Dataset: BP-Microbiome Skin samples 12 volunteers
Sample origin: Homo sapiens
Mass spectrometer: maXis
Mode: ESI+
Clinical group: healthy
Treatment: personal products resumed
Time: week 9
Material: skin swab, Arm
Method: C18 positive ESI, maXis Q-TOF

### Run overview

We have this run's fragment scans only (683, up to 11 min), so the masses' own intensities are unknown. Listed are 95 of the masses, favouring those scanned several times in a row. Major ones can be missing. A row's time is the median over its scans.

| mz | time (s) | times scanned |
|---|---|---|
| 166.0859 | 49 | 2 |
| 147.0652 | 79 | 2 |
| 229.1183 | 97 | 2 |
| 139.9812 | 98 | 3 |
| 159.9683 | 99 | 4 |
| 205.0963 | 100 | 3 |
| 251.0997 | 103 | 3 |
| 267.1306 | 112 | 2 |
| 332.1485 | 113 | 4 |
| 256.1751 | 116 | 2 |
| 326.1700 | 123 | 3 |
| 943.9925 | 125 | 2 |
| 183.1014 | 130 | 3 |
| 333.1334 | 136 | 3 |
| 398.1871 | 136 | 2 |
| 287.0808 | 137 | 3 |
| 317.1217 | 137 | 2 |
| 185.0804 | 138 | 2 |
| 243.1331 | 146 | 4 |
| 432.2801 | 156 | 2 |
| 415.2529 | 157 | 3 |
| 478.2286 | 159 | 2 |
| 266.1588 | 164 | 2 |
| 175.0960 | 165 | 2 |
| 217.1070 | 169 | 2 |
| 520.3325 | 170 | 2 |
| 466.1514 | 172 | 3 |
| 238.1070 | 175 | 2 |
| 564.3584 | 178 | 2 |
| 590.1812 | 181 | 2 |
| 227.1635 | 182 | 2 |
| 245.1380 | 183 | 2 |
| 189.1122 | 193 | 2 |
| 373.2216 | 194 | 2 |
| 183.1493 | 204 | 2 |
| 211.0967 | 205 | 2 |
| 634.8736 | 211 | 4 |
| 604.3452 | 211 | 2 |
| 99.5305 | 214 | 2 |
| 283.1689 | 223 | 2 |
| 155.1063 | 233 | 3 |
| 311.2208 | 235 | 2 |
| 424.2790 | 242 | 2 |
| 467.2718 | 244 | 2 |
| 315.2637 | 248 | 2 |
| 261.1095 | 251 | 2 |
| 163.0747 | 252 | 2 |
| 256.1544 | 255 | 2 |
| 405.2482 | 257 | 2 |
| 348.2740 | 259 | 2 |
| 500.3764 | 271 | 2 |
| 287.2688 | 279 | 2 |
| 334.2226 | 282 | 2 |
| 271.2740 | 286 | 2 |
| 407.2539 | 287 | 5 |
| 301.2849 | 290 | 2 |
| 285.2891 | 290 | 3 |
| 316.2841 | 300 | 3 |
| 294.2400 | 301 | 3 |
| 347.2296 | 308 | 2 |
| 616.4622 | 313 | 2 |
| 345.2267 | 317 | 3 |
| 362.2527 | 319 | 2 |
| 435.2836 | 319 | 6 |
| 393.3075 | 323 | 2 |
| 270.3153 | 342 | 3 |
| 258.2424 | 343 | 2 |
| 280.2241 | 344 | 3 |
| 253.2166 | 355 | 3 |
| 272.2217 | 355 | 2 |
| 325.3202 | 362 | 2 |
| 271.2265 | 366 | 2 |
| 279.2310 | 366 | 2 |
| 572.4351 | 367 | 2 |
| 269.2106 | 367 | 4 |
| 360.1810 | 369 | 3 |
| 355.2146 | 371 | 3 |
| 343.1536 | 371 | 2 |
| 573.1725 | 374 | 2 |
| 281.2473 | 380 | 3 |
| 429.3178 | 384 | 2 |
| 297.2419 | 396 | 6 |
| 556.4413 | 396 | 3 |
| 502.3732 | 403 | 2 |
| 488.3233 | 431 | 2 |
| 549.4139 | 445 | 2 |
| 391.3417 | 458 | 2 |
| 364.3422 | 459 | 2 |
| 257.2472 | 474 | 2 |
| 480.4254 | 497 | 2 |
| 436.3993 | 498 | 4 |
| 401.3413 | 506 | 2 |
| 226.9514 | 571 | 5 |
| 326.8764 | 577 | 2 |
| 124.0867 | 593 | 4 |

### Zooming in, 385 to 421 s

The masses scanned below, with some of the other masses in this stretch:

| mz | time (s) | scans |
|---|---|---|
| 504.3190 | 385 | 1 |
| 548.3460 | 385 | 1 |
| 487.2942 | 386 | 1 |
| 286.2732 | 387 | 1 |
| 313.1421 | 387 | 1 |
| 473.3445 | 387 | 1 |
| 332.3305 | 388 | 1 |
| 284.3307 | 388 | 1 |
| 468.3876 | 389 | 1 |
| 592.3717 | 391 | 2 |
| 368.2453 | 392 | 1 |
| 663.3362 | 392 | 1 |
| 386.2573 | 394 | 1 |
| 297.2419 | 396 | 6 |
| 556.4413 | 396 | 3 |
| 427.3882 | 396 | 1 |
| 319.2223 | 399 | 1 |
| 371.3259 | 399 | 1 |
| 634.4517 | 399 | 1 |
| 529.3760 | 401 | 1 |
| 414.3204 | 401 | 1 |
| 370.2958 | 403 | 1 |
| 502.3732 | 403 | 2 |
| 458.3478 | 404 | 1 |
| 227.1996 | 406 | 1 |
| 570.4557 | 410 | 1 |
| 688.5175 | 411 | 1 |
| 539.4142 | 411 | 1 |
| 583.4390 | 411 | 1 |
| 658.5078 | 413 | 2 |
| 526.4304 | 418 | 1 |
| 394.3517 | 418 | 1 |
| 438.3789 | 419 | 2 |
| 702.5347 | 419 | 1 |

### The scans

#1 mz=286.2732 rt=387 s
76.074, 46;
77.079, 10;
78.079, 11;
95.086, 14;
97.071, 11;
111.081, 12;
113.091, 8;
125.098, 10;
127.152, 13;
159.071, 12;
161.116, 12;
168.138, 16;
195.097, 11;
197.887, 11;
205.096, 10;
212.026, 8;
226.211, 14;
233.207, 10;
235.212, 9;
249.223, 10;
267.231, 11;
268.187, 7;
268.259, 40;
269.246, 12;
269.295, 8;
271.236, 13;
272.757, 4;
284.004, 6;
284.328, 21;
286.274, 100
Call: Ion formula probably C17H36NO2+.

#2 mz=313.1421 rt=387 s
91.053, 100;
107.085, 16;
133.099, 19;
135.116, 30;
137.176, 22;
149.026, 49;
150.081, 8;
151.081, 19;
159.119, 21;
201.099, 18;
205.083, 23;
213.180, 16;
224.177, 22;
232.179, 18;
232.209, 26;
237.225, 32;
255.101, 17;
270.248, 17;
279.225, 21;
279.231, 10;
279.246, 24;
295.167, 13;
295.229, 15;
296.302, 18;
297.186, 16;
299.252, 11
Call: Ion formula probably C19H21O4+. Much of the strong signal is not assigned to this ion.

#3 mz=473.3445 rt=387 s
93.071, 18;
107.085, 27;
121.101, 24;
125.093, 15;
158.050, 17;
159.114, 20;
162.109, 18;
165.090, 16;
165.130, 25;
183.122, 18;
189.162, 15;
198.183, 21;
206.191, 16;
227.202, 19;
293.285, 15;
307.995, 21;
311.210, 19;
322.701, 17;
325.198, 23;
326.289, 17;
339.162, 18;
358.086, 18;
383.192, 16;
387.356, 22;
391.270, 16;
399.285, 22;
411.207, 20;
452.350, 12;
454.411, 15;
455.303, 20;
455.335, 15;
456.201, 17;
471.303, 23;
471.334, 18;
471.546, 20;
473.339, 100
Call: Precursor loses H2O to 455.335. Fragments with one fitting formula: 121.101 C9H13+, 93.071 C7H9+. No formula scored well. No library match.

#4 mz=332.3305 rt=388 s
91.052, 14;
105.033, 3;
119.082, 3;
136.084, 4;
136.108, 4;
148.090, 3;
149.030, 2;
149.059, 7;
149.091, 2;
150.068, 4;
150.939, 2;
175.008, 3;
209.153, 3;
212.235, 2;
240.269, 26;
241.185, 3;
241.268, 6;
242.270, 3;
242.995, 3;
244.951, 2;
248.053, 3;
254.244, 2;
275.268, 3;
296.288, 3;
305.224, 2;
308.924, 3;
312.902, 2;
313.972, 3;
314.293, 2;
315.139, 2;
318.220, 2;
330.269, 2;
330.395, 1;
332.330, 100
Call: [M]+ of C23H42N; a weak lead is Benzyl-dimethyl-tetradecylammonium, CCCCCCCCCCCCCC[N+](C)(C)Cc1ccccc1 or something close to it.

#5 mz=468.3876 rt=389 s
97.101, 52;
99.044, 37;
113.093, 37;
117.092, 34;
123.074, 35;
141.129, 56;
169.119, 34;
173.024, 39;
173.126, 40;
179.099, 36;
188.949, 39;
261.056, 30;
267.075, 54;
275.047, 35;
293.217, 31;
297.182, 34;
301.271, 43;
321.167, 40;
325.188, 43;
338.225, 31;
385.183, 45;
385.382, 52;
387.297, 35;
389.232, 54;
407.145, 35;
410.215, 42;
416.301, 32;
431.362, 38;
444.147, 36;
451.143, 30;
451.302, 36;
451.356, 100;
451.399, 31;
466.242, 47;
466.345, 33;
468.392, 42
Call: Ion formula probably C24H54NO7+. A better scan would help confirm this. Much of the strong signal is not assigned to this ion.

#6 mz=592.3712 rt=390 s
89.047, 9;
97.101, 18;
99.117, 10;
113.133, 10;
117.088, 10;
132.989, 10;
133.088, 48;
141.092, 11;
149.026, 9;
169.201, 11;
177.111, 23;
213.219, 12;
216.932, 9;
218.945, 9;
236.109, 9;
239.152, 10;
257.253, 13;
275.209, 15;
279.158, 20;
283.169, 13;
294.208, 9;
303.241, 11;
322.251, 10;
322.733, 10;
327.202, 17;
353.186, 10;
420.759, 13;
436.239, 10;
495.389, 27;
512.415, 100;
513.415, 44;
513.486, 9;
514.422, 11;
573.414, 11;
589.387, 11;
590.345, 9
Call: Ion formula probably C26H58NO11S+. A better scan would help confirm this.

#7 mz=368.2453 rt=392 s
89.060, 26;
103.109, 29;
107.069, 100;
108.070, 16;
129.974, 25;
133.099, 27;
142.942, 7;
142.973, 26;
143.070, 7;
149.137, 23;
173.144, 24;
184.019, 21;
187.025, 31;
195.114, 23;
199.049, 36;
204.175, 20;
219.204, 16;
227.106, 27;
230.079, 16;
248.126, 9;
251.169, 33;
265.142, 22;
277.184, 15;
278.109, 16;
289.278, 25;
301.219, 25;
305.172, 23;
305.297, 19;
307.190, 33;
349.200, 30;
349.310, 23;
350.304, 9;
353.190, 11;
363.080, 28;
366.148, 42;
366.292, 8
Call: Ion formula probably C20H34NO5+. A better scan would help confirm this.

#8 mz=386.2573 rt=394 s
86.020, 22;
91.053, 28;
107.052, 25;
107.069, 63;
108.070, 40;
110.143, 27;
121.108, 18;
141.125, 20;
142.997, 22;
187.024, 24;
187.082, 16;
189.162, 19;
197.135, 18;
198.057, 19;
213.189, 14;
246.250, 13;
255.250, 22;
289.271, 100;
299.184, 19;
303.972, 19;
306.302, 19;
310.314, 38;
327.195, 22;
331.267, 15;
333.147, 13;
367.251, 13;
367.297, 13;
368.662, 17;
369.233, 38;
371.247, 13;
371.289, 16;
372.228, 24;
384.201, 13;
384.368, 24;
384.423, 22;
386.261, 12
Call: Precursor loses NH3 to 369.233, SO3 to 306.302. Fragments with one fitting formula: 142.997 C5H3O5+, 107.069 C4H11O3+. No formula scored well. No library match.

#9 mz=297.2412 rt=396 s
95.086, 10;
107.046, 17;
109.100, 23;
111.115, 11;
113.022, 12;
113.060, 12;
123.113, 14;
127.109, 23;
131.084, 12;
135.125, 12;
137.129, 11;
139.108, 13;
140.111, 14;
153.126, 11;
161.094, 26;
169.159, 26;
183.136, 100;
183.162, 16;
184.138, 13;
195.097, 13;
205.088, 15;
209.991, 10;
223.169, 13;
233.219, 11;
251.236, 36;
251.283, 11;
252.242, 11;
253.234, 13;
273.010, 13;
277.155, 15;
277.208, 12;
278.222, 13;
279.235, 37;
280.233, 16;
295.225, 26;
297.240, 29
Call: The ion is C18H33O3+. A better scan would help confirm this.

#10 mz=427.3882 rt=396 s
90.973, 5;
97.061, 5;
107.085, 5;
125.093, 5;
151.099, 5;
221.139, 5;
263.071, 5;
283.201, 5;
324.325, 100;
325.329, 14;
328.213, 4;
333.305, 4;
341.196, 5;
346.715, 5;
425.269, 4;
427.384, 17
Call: [M+H]+ of C25H50N2O3; a weak lead is carboxymethyl-dimethyl-[3-(octadecanoylamino)propyl]azanium, CCCCCCCCCCCCCCCCCC(=O)NCCC[N+](C)(C)CC(=O)[O-] or something close to it. A better scan would help confirm this. Confidence 0.55.
Peak assignments:
  m/z 107.085 C8H11+
  m/z 324.325 C21H42NO+
  m/z 427.384 precursor

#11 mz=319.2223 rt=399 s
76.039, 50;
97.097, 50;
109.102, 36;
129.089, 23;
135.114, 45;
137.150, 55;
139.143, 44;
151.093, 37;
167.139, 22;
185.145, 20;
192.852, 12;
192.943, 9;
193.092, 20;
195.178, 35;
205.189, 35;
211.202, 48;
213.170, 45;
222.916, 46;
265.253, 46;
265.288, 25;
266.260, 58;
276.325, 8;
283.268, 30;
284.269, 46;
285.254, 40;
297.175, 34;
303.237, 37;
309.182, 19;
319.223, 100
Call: Ion formula probably C18H32NaO3+. Another ion of the same compound would help confirm this. Much of the strong signal is not assigned to this ion.

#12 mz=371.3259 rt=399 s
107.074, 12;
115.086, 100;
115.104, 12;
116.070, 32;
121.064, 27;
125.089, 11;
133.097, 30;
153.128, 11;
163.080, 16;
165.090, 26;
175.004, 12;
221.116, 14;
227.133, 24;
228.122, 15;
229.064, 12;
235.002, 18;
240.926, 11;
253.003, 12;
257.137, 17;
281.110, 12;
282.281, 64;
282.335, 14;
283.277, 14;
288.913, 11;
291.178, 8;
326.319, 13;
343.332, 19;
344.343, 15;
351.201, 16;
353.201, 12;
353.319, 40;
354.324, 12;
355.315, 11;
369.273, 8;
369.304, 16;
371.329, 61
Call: Ion formula probably C21H43N2O3+. Confidence 0.57.
Peak assignments:
  m/z 115.086 C5H11N2O+
  m/z 116.070 C5H10NO2+
  m/z 121.064 C8H9O+
  m/z 133.097 C5H13N2O2+
  m/z 153.128 C10H17O+
  m/z 165.090 C10H13O2+
  m/z 282.281 C18H36NO+
  m/z 343.332 C20H43N2O2+
  m/z 353.319 C21H41N2O2+
  m/z 371.329 precursor

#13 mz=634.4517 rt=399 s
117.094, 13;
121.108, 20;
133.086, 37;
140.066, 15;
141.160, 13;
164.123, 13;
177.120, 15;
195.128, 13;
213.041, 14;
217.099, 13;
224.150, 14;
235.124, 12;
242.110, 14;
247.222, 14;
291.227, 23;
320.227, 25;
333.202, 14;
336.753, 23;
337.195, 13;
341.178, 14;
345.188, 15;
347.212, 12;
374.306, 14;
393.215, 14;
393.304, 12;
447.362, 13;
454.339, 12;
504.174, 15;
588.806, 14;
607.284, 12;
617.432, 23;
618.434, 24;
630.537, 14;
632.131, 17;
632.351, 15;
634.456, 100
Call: Ion formula probably C33H64NO10+. A better scan would help confirm this.

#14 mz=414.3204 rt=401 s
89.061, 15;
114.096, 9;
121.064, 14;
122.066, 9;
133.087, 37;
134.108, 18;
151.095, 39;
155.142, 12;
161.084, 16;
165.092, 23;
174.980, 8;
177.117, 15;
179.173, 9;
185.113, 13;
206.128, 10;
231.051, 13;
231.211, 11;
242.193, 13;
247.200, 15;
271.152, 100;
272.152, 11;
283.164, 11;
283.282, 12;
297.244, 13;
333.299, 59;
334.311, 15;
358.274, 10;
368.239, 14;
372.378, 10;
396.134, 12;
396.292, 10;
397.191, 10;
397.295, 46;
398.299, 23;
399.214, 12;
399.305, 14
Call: Ion formula probably C23H44NO5+. Confidence 0.58.
Peak assignments:
  m/z 121.064 C8H9O+
  m/z 155.142 C10H19O+
  m/z 165.092 C10H13O2+
  m/z 271.152 C14H23O5+
  m/z 333.299 C19H41O4+
  m/z 334.311 C22H40NO+
  m/z 397.295 C23H41O5+

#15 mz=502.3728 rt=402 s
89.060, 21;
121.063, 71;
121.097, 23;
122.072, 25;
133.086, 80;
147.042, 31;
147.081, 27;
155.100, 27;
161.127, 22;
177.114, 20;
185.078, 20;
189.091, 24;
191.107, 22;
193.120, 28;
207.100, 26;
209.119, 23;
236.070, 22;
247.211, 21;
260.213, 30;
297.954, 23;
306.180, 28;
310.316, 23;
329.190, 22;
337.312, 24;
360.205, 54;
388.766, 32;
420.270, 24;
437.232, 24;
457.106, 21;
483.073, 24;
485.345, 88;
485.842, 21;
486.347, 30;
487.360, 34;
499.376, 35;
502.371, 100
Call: Ion formula probably C27H52NO7+.

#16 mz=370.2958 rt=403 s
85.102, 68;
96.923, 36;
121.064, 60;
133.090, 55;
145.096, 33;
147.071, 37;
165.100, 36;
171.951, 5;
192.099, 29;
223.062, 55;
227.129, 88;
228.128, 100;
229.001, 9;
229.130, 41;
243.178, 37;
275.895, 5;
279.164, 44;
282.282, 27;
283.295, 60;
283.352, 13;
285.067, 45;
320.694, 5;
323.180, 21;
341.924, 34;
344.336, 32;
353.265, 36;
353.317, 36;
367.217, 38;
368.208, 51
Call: Ion formula probably C21H40NO4+. Much of the strong signal is not assigned to this ion.

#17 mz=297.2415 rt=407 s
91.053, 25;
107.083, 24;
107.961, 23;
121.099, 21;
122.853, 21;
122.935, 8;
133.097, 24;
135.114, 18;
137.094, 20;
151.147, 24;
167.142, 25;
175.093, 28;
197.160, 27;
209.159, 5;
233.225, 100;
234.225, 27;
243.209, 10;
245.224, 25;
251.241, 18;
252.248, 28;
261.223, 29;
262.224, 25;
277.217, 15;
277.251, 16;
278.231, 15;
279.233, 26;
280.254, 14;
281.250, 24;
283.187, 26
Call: Ion formula probably C18H33O3+. Much of the strong signal is not assigned to this ion.

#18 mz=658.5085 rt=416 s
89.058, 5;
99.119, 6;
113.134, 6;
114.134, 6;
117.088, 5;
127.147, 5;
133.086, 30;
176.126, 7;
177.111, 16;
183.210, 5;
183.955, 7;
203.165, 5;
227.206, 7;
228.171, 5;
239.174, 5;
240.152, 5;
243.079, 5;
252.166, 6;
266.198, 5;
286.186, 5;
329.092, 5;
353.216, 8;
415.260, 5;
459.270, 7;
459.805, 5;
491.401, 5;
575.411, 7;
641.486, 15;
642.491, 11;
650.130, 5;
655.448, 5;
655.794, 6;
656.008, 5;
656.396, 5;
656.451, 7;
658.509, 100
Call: Ion formula probably C33H72NO11+.

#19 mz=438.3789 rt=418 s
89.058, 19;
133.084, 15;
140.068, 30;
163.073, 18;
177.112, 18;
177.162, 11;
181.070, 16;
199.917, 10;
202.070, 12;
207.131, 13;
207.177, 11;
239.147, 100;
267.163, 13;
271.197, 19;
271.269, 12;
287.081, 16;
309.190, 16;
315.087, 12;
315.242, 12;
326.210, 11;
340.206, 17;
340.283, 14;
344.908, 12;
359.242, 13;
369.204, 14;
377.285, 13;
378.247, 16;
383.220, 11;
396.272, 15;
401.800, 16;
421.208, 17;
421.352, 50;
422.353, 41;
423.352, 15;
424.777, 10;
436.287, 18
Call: The ion is C23H52NO6+. A better scan would help confirm this. Much of the strong signal is not assigned to this ion.

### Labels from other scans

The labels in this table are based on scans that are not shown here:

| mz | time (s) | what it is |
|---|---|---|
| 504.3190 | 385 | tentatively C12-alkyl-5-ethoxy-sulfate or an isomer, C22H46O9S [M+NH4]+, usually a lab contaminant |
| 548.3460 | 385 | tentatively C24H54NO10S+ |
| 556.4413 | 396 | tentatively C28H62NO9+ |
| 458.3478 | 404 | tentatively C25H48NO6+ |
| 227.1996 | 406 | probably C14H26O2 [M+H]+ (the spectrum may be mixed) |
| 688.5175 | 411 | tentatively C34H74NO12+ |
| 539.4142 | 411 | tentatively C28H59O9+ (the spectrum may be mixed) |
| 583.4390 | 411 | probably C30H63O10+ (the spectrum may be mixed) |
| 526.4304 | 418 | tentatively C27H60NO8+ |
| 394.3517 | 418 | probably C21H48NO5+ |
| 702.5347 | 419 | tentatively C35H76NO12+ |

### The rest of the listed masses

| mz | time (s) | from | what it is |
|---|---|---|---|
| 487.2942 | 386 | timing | probably [M+H]+ of the molecule that gives 504.3190 (tentatively C12-alkyl-5-ethoxy-sulfate or an isomer), usually a lab contaminant |
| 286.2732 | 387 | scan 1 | tentatively C17H36NO2+ |
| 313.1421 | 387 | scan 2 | tentatively C19H21O4+ (the spectrum may be mixed) |
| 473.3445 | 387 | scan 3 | unknown |
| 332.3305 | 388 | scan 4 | tentatively Benzyl-dimethyl-tetradecylammonium or an isomer, C23H42N [M]+, usually a lab contaminant |
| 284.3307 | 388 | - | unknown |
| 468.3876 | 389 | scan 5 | tentatively C24H54NO7+ (the spectrum may be mixed) |
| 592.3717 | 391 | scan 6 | tentatively C26H58NO11S+ |
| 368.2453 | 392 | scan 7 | tentatively C20H34NO5+ |
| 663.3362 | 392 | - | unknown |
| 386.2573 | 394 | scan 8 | unknown |
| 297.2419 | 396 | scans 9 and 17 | probably C18H33O3+ |
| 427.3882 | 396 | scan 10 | tentatively carboxymethyl-dimethyl-[3-(octadecanoylamino)propyl]azanium or an isomer, C25H50N2O3 [M+H]+, usually a lab contaminant |
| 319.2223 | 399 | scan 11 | tentatively C18H32NaO3+ (the spectrum may be mixed) |
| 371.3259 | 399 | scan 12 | tentatively C21H43N2O3+ |
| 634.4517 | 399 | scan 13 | tentatively C33H64NO10+ |
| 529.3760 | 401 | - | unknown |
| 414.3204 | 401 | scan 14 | tentatively C23H44NO5+ |
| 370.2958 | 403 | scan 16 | tentatively C21H40NO4+ (the spectrum may be mixed) |
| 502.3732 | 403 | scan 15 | tentatively C27H52NO7+ |
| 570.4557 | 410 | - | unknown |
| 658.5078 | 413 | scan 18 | tentatively C33H72NO11+ |
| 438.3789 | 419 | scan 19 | probably C23H52NO6+ (the spectrum may be mixed) |

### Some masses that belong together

- At 385 s, 2 masses probably come from one molecule, tentatively C12-alkyl-5-ethoxy-sulfate or an isomer (C22H46O9S), usually a lab contaminant: 504.3190 [M+NH4]+ and 487.2942 [M+H]+.